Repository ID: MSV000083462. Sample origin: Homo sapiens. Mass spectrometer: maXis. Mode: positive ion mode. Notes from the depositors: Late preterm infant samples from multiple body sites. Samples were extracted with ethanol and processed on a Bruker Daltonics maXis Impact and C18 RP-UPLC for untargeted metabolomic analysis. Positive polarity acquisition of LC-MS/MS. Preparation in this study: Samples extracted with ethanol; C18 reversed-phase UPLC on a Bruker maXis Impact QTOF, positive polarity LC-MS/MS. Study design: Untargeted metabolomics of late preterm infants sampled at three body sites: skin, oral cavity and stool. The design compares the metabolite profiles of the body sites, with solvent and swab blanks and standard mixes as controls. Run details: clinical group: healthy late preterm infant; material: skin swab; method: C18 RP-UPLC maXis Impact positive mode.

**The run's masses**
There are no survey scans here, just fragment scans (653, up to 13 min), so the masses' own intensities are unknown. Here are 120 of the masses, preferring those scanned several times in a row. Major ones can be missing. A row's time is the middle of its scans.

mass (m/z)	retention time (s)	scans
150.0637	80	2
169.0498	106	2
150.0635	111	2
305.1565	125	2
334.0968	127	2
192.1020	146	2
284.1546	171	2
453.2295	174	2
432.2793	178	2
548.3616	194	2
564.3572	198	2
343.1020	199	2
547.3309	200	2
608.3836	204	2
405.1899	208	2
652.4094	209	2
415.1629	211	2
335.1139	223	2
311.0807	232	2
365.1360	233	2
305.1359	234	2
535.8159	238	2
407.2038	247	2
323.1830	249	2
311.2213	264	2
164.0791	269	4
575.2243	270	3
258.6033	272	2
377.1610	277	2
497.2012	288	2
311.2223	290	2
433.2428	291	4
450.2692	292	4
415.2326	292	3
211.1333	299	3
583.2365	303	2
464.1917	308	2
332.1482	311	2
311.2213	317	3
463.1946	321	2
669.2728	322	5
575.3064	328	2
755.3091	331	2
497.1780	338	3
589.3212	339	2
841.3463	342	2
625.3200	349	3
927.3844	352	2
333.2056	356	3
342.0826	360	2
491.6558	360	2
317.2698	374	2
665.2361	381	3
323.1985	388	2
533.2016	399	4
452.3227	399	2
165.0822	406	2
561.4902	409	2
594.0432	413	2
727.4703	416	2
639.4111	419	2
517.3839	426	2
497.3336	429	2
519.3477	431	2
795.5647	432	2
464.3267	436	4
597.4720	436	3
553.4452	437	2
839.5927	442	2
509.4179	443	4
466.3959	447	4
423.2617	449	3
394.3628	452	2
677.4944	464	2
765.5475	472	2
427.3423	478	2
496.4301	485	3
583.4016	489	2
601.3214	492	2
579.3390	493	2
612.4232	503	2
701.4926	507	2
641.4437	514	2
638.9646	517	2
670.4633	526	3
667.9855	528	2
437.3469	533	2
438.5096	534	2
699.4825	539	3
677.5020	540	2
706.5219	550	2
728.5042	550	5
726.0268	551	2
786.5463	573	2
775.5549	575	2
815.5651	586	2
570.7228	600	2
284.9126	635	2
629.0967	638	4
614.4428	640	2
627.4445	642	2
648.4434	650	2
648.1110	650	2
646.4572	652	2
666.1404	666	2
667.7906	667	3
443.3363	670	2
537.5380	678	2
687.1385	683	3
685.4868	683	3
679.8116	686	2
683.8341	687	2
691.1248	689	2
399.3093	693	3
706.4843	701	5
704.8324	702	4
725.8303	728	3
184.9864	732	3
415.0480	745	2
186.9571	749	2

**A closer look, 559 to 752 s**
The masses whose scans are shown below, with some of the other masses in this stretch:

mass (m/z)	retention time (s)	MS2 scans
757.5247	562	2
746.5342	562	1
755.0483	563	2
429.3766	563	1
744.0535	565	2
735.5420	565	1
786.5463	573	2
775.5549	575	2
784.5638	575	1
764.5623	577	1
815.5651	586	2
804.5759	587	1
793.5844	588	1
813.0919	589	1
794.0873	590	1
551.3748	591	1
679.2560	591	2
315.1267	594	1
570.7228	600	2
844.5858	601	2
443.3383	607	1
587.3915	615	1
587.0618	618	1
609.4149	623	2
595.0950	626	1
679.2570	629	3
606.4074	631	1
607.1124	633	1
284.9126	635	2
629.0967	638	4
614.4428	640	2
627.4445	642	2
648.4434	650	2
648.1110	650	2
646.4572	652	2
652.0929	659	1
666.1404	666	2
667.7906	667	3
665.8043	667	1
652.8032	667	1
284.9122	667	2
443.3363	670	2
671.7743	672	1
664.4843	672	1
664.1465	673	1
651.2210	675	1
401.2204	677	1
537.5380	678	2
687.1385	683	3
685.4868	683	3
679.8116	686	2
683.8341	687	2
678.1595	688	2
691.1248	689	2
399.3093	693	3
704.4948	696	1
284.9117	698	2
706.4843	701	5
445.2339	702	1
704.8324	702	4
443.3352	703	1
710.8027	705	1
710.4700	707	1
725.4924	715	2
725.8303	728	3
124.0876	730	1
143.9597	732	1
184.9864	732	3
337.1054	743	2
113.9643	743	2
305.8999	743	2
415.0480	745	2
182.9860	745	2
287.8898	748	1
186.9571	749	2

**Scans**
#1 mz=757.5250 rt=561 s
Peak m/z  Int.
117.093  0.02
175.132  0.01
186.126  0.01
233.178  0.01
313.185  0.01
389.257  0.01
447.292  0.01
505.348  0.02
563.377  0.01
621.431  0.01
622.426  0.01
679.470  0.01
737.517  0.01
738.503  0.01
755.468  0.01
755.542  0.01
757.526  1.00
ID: Ion formula probably C42H75N2NaO6P+. This ion alone may not settle the call.
Fragment ions: 175.132 C9H19O3+; 757.526 C42H75N2NaO6P+ precursor

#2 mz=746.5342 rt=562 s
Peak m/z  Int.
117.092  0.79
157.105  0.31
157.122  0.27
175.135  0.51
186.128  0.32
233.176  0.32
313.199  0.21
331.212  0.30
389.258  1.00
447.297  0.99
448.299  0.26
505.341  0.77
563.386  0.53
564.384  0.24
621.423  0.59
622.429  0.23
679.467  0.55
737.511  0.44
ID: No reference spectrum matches. Formula: undetermined.

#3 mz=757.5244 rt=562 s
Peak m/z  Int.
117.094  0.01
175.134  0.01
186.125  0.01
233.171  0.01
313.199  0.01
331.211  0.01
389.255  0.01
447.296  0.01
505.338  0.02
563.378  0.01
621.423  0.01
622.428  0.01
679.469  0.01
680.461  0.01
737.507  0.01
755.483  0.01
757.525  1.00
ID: Ion formula probably C42H75N2NaO6P+. This ion alone may not settle the call.

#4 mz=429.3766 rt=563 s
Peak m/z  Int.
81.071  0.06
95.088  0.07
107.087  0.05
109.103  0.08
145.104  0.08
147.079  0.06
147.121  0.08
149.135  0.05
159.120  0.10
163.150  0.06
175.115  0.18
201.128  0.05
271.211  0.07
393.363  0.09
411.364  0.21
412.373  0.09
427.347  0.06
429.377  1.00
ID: Ion formula C29H49O2+; adduct and structure open. This scan alone may not settle the call.

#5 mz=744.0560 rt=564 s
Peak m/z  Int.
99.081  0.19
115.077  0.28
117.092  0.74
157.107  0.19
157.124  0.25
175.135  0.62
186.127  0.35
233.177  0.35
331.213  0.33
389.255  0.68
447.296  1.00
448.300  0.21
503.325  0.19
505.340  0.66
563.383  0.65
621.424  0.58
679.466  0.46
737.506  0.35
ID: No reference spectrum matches. Formula: undetermined. Fragments with one fitting formula: 157.124 C9H17O2+.

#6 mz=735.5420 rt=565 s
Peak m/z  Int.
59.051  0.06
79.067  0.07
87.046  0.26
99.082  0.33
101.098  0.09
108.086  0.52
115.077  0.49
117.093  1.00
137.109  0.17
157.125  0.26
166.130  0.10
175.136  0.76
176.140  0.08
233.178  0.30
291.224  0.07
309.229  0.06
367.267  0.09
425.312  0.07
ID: Ion formula probably C42H76N2O6P+. This scan alone may not settle the call.
Fragment ions: 99.082 C6H11O+; 101.098 C6H13O+; 115.077 C6H11O2+; 117.093 C6H13O2+; 367.267 C25H35O2+; 425.312 C20H46N2O5P+

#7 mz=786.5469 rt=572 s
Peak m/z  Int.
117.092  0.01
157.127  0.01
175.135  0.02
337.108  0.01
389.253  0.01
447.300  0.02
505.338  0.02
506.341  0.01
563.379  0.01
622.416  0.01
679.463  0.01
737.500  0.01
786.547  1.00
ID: A weak lead: PC O-36:6, C44H78NO7P, [M+Na]+. This ion alone may not settle the call.
Fragment ions: 117.092 C6H13O2+; 175.135 C9H19O3+; 786.547 C44H78NNaO7P+ precursor

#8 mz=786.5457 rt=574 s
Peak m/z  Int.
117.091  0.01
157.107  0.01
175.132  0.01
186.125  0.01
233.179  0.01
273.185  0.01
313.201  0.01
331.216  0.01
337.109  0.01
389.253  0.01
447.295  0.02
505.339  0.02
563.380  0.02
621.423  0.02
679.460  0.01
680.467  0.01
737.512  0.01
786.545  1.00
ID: Ion formula probably C44H78NNaO7P+. This ion alone may not settle the call.

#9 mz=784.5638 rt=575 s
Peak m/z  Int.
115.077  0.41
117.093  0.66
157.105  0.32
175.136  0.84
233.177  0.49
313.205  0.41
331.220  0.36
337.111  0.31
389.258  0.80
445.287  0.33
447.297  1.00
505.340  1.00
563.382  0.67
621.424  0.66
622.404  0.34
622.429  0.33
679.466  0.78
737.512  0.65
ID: Ion formula probably C44H83NO6PS+. This scan alone may not settle the call.

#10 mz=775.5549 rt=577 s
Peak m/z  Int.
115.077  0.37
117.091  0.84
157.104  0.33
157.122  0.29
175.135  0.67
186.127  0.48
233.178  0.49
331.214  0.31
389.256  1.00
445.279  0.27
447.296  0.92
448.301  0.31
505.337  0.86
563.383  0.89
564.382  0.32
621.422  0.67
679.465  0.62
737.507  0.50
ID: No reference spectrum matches. Formula: undetermined. Fragments with one fitting formula: 115.077 C6H11O2+.

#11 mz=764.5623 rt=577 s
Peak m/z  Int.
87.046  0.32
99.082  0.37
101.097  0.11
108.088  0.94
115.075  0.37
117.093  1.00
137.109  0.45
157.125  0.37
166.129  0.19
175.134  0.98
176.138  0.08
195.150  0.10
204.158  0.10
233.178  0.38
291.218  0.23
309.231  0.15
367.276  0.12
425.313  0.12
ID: Appears at about the same time as scan 7, and the two masses fit one molecule, C44H78NO7P, as [M+Na]+ there and [M+H]+ here. Probably PC O-36:6, C44H78NO7P, as [M+H]+. This scan alone may not settle the call.
Fragment ions: 99.082 C6H11O+; 101.097 C6H13O+; 115.075 C6H11O2+; 117.093 C6H13O2+; 175.134 C9H19O3+; 204.158 C10H22NO3+

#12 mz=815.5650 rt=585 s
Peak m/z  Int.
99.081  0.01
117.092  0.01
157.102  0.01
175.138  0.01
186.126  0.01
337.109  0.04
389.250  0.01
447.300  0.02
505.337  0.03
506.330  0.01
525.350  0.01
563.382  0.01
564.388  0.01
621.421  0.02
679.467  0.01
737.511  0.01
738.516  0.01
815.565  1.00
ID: Ion formula probably C46H81NaO8P+. This ion alone may not settle the call.
Fragment ions: 99.081 C6H11O+; 117.092 C6H13O2+; 157.102 C12H13+; 505.337 C28H51NaO4P+; 525.350 C31H51NaO3P+; 621.421 C34H63NaO6P+ (C12H18O2 lost); 737.511 C40H75NaO8P+ (C6H6 lost); 815.565 C46H81NaO8P+ precursor

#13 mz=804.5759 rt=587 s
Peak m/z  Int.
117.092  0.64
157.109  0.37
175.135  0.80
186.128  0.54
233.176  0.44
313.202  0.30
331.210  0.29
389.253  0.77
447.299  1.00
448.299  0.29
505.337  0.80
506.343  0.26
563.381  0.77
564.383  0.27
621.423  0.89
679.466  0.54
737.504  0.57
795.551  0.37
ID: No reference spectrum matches. Formula: undetermined.

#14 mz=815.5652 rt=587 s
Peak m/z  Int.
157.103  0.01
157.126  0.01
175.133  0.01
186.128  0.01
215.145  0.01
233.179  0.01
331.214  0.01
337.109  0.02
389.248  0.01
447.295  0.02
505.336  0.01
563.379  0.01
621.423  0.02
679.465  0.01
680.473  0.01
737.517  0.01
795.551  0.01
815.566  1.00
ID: Ion formula probably C46H81NaO8P+. This ion alone may not settle the call.
Fragment ions: 175.133 C9H19O3+; 215.145 C15H19O+; 563.379 C31H57NaO5P+; 815.566 C46H81NaO8P+ precursor

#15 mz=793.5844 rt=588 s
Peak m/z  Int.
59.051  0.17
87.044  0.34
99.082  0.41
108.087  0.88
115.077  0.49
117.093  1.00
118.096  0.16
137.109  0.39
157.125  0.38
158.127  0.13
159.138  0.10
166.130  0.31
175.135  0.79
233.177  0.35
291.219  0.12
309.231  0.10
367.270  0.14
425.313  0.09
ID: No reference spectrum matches. Formula: undetermined. Fragments with one fitting formula: 137.109 C8H13N2+, 117.093 C6H13O2+, 87.044 C4H7O2+, 59.051 C3H7O+.

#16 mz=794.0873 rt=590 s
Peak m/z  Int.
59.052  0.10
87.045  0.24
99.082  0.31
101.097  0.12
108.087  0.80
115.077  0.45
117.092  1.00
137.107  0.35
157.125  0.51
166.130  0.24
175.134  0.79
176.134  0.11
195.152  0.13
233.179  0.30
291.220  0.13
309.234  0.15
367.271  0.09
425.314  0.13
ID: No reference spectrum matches. Formula: undetermined. Fragments with one fitting formula: 99.082 C6H11O+, 87.045 C4H7O2+.

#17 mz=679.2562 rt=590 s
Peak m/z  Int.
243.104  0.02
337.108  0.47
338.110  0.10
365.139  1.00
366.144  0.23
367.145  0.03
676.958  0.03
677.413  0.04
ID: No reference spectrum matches. Tentative formulas, best first: C33H43O15+ 0.19; C31H44NaO15+ 0.09; C40H39O10+ 0.09.

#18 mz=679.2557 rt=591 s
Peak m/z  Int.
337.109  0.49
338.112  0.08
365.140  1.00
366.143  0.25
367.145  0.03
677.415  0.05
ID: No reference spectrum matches. Tentative formulas, best first: C33H43O15+ 0.17; C40H39O10+ 0.09; C31H44NaO15+ 0.08.

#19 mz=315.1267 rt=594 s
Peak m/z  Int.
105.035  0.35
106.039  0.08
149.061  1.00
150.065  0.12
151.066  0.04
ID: [M+H]+ of C18H18O5; probably Diethylene glycol dibenzoate, O=C(OCCOCCOC(=O)c1ccccc1)c1ccccc1 or a near isomer.
Possible structures for C18H18O5 [M+H]+ (probability): Diethylene glycol dibenzoate, O=C(OCCOCCOC(=O)c1ccccc1)c1ccccc1, p=0.45; not listed, p=0.55
Fragment ions: 105.035 C7H5O+; 149.061 C9H9O2+ (C9H10O3 lost)

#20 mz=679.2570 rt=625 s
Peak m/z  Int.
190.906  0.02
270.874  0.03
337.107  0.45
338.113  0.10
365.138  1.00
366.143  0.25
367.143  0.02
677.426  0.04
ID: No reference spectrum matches. Tentative formulas, best first: C33H43O15+ 0.32; C40H39O10+ 0.12.

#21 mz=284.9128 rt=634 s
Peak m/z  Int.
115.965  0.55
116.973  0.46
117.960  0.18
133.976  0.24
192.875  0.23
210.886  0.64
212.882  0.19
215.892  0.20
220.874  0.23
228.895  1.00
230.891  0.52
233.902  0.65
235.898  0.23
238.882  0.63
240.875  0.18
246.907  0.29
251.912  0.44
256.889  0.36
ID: Reads as inorganic or metal-containing ion.

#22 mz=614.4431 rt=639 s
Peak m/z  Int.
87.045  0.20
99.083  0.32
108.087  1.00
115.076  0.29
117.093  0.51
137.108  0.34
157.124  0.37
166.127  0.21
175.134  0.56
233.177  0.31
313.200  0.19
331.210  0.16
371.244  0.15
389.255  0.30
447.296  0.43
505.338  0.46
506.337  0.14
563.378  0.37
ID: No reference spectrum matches. Formula: undetermined. Fragments with one fitting formula: 137.108 C8H13N2+, 99.083 C6H11O+, 87.045 C4H7O2+.

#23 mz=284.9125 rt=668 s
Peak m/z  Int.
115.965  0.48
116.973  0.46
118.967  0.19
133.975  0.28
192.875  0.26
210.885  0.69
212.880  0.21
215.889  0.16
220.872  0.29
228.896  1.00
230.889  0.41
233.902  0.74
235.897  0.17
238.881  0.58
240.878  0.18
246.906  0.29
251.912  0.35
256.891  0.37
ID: Reads as inorganic or metal-containing ion.

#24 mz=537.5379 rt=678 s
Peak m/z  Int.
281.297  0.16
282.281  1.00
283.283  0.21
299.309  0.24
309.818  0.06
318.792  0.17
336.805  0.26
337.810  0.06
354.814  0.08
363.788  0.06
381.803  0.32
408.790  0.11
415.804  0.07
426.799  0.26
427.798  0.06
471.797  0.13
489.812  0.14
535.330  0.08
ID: Tentatively N-[2-(hexadecanoylamino)ethyl]hexadecanamide, CCCCCCCCCCCCCCCC(=O)NCCNC(=O)CCCCCCCCCCCCCCC or a related isomer (C34H68N2O2, [M+H]+). Much of the strong signal is not assigned to this ion.

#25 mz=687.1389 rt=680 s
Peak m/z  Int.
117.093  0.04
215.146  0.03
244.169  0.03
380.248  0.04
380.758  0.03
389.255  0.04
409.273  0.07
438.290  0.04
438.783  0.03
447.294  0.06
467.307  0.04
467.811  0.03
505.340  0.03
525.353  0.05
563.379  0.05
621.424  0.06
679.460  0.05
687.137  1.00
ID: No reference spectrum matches. Formula: undetermined. Fragments with one fitting formula: 117.093 C6H13O2+.

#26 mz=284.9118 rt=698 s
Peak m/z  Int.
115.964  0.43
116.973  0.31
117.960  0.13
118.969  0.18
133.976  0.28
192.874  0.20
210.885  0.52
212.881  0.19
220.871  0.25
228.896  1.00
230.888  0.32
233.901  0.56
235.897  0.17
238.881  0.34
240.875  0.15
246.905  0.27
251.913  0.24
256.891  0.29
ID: Reads as inorganic or metal-containing ion.

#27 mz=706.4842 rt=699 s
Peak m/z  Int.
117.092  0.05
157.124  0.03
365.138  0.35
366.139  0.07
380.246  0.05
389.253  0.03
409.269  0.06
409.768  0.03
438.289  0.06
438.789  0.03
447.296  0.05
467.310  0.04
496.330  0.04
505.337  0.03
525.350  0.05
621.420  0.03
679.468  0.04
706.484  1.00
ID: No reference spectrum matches. Formula: undetermined. Neutral losses: HCN to 679.468. Fragments with one fitting formula: 157.124 C9H17O2+.

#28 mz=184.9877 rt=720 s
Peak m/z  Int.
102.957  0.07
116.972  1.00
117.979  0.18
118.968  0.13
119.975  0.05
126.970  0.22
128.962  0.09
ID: Reads as inorganic or metal-containing ion.

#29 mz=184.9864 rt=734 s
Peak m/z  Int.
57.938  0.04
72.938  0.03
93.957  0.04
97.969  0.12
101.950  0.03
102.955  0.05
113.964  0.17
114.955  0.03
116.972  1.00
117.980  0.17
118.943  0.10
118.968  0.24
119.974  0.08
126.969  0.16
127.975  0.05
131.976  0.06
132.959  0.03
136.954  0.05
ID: Reads as inorganic or metal-containing ion.

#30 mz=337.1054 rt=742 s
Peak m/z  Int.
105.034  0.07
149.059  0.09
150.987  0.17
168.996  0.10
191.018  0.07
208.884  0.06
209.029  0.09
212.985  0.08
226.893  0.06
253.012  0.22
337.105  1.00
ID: Ion formula probably C18H18NaO5+.

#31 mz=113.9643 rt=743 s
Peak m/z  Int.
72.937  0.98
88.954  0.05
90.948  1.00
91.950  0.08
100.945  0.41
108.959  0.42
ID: Reads as inorganic or metal-containing ion.

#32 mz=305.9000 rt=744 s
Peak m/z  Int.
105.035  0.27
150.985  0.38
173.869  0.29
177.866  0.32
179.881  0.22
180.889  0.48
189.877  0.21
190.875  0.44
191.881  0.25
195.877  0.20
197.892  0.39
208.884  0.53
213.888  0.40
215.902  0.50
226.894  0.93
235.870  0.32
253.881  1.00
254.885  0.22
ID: Reads as inorganic or metal-containing ion.

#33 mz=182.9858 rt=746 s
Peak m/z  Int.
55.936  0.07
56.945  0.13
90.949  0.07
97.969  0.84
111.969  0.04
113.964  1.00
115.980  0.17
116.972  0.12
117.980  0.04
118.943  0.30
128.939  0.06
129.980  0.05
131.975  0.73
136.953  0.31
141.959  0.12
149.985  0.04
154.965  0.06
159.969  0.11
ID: Reads as inorganic or metal-containing ion.

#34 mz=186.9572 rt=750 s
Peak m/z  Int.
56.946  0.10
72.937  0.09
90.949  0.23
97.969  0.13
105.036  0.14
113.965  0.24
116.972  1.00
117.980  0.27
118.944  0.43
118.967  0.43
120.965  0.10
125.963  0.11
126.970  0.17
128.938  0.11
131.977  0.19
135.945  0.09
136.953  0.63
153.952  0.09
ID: Reads as inorganic or metal-containing ion.

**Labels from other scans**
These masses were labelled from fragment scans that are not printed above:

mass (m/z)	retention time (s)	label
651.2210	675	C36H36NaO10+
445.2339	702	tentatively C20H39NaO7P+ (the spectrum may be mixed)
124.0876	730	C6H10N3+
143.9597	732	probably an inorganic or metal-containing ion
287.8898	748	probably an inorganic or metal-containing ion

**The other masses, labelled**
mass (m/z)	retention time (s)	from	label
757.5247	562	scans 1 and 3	tentatively C42H75N2NaO6P+
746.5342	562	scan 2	unlabelled
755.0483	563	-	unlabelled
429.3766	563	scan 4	probably C29H49O2+
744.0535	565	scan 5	unlabelled
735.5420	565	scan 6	tentatively C42H76N2O6P+
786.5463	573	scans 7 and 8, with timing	probably [M+Na]+ of the molecule that gives 764.5623 (likely PC O-36:6)
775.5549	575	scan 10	unlabelled
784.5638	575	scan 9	tentatively C44H83NO6PS+
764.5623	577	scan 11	likely PC O-36:6, C44H78NO7P [M+H]+
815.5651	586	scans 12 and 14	tentatively C46H81NaO8P+
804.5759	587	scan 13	unlabelled
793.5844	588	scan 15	unlabelled
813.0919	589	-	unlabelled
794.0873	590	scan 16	unlabelled
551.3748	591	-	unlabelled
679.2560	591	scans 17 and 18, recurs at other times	unlabelled (perhaps background, or a peak's tail)
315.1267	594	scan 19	likely Diethylene glycol dibenzoate or an isomer, C18H18O5 [M+H]+, usually a lab contaminant
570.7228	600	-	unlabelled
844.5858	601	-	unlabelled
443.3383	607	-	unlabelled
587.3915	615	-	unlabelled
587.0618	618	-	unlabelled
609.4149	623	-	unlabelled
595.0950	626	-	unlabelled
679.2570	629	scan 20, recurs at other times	unlabelled (perhaps background, or a peak's tail)
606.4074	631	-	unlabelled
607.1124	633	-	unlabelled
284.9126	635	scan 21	probably an inorganic or metal-containing ion
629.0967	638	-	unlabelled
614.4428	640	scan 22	unlabelled
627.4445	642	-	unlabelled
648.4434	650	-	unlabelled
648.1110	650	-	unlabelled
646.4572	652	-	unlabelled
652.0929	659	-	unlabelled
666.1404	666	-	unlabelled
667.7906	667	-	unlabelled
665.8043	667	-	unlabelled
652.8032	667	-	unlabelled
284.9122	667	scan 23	probably an inorganic or metal-containing ion
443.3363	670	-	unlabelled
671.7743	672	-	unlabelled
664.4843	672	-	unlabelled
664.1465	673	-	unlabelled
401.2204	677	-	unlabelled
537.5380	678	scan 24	tentatively N-[2-(hexadecanoylamino)ethyl]hexadecanamide or an isomer, C34H68N2O2 [M+H]+ (the spectrum may be mixed), usually a lab contaminant
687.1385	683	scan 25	unlabelled
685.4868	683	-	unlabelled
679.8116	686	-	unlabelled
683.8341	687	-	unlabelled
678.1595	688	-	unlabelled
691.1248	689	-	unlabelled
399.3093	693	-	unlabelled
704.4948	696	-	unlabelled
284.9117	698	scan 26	probably an inorganic or metal-containing ion
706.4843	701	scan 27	unlabelled
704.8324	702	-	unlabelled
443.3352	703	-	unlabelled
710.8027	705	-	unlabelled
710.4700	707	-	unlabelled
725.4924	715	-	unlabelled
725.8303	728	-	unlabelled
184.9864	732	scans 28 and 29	probably an inorganic or metal-containing ion
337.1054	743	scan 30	tentatively C18H18NaO5+
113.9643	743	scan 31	probably an inorganic or metal-containing ion
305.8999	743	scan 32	probably an inorganic or metal-containing ion
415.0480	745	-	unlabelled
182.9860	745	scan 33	probably an inorganic or metal-containing ion
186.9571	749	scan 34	probably an inorganic or metal-containing ion

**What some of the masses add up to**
- At 577 s, 2 masses probably come from one molecule, likely PC O-36:6 (C44H78NO7P): 764.5623 [M+H]+ and 786.5463 [M+Na]+.